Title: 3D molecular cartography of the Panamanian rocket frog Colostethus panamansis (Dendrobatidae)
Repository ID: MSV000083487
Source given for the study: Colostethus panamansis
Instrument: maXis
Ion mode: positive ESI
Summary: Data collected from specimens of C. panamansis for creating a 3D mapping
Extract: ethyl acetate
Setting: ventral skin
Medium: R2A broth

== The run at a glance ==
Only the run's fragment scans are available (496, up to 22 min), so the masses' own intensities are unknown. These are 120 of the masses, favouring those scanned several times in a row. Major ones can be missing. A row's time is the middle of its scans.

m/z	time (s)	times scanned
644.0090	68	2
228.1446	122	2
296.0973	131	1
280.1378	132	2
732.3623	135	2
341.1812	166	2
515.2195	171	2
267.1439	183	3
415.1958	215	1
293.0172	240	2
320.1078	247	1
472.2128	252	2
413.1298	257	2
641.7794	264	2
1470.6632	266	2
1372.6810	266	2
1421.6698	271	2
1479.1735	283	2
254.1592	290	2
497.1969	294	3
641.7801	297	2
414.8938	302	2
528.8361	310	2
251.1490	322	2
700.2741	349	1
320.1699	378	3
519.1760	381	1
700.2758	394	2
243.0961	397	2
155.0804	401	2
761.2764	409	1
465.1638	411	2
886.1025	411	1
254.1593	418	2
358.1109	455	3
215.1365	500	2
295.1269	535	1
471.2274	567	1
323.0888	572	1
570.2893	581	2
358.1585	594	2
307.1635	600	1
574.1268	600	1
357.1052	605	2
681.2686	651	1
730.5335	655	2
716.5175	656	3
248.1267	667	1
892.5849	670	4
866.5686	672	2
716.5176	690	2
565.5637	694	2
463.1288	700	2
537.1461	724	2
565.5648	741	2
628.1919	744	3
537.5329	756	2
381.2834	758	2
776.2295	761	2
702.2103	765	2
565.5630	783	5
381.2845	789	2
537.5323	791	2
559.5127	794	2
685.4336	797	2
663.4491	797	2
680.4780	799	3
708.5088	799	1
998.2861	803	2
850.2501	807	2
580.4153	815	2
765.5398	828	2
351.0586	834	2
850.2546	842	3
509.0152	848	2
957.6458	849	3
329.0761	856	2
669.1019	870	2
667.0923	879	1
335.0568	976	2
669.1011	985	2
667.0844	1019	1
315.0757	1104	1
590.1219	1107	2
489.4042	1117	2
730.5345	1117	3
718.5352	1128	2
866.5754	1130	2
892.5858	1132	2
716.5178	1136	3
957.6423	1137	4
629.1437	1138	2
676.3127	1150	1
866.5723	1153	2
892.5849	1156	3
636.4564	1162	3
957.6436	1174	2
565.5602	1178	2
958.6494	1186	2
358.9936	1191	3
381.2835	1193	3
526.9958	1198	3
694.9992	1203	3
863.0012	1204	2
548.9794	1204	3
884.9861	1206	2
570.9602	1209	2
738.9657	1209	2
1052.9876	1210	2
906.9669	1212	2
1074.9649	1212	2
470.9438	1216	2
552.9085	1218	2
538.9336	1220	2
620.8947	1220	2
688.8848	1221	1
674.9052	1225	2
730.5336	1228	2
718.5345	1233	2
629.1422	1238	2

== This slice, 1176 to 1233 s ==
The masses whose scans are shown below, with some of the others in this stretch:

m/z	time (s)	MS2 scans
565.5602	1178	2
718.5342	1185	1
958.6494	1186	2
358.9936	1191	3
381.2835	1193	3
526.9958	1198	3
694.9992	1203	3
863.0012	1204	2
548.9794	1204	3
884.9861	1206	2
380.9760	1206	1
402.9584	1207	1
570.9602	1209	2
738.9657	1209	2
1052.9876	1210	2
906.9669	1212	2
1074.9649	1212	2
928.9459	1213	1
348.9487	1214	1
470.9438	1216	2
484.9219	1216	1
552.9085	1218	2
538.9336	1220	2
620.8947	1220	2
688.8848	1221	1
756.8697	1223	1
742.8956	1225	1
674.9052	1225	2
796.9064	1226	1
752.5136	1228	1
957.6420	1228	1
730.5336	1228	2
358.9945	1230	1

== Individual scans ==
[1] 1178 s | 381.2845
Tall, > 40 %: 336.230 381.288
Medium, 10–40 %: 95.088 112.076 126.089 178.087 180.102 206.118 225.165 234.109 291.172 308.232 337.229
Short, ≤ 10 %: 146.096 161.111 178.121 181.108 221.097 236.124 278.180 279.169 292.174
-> Ion formula probably C20H37N4O3+. This scan alone may not settle the call.
Peaks: 381.288 = precursor; 336.230 = C18H30N3O3+ loss of C2H7N; 308.232 = C17H30N3O2+ loss of C3H7NO; 279.169 = C15H23N2O3+; 225.165 = C17H21+; 206.118 = C12H16NO2+; 181.108 = C8H13N4O+; 180.102 = C10H14NO2+; 178.087 = C10H12NO2+; 146.096 = C10H12N+; 112.076 = C6H10NO+

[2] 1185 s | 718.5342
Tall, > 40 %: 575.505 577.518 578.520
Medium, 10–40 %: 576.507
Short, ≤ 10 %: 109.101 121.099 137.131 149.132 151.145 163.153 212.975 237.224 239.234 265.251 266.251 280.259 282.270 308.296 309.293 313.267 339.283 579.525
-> Ion C39H77NO8P+, likely [M+H]+ of C39H76NO8P; structure open. Likely class: Glycerophospholipids.
Peaks: 577.518 = C37H69O4+; 575.505 = C37H67O4+; 308.296 = C20H38NO+; 265.251 = C18H33O+; 239.234 = C16H31O+; 237.224 = C16H29O+; 149.132 = C11H17+; 121.099 = C9H13+; 109.101 = C8H13+

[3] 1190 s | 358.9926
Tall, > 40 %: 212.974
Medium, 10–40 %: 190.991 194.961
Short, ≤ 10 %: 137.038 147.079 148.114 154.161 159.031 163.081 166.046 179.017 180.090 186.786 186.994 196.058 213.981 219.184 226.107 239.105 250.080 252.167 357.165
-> Reads as inorganic or metal-containing ion. This scan alone may not settle the call.

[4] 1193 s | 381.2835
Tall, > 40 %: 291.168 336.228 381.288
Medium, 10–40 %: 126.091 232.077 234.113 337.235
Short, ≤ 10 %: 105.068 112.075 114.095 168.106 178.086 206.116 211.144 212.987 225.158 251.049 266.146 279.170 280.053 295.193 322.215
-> Ion formula probably C20H37N4O3+. This scan alone may not settle the call.

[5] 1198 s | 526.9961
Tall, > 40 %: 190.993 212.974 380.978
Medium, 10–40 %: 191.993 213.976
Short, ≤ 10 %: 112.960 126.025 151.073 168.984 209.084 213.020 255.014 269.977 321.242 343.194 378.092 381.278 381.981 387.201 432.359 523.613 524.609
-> Reads as inorganic or metal-containing ion.

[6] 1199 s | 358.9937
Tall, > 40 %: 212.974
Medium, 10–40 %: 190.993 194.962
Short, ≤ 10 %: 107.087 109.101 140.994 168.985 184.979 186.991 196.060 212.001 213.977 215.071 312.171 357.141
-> Reads as inorganic or metal-containing ion.

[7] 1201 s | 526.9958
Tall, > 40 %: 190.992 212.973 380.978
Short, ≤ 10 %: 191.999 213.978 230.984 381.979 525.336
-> Reads as inorganic or metal-containing ion.

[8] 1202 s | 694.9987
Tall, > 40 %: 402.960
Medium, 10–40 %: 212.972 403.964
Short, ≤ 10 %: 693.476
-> Reads as inorganic or metal-containing ion.

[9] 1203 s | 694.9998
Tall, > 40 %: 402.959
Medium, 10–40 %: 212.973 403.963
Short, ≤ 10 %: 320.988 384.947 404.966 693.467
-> Reads as inorganic or metal-containing ion.

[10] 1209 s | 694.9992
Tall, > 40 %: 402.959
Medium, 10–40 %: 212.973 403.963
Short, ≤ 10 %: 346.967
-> Reads as inorganic or metal-containing ion.

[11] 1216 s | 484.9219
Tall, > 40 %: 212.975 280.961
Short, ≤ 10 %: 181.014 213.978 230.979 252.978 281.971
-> Reads as inorganic or metal-containing ion.

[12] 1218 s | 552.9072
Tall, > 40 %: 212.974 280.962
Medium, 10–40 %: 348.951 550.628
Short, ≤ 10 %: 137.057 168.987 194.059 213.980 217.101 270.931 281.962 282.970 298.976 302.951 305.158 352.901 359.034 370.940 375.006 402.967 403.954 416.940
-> Reads as inorganic or metal-containing ion.

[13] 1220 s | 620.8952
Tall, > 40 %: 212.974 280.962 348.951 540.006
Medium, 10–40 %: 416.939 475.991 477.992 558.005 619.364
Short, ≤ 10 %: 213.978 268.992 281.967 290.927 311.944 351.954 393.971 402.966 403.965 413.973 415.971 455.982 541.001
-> Reads as inorganic or metal-containing ion.

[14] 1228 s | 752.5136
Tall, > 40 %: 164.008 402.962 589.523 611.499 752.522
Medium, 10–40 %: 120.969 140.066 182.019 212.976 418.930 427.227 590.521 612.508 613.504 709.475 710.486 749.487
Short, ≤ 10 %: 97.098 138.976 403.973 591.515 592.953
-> Ion formula probably C40H76NNaO8P+.
Peaks: 752.522 = precursor; 709.475 = C38H71NaO8P+ loss of C2H5N; 611.499 = C38H68NaO4+; 212.976 = C2H7NaO8P+; 164.008 = C2H8NNaO4P+; 140.066 = C5H11NNaO2+; 120.969 = C2H2O4P+

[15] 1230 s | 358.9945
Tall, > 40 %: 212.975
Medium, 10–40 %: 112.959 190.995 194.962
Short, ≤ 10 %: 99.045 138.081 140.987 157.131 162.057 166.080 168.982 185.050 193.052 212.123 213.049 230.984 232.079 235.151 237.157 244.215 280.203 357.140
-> Reads as inorganic or metal-containing ion.

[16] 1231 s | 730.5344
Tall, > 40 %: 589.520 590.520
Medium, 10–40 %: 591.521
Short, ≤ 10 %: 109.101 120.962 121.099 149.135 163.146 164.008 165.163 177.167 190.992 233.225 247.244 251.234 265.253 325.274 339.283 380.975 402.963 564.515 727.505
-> Lipid: PE 35:2 (C40H76NO8P, [M+H]+).
Peaks: 589.520 = C38H69O4+; 325.274 = C20H37O3+; 265.253 = C18H33O+; 247.244 = C18H31+; 233.225 = C17H29+

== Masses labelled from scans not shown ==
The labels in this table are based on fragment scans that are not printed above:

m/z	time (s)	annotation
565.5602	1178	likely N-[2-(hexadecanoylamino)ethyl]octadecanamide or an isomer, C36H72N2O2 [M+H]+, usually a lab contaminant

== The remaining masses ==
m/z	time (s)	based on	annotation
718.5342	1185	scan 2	probably C39H76NO8P [M+H]+
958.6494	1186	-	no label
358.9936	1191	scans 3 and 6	probably an inorganic or metal-containing ion
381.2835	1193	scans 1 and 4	tentatively C20H37N4O3+
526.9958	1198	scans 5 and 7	probably an inorganic or metal-containing ion
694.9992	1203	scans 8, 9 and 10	probably an inorganic or metal-containing ion
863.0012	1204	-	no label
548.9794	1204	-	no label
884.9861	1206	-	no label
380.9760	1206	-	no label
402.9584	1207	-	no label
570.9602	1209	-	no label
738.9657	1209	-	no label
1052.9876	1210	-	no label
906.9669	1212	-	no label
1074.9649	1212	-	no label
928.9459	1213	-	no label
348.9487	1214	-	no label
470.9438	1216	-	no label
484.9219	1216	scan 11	probably an inorganic or metal-containing ion
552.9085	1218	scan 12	probably an inorganic or metal-containing ion
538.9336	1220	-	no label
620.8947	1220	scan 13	probably an inorganic or metal-containing ion
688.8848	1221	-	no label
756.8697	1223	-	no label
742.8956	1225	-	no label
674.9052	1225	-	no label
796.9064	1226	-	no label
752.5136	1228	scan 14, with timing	probably [M+Na]+ of the molecule that gives 730.5336 (PE 35:2)
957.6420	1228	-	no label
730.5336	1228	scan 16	PE 35:2, C40H76NO8P [M+H]+
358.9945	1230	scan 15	probably an inorganic or metal-containing ion

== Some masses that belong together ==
- At 1228 s, 2 masses probably come from one molecule, PE 35:2 (C40H76NO8P): 730.5336 [M+H]+ and 752.5136 [M+Na]+.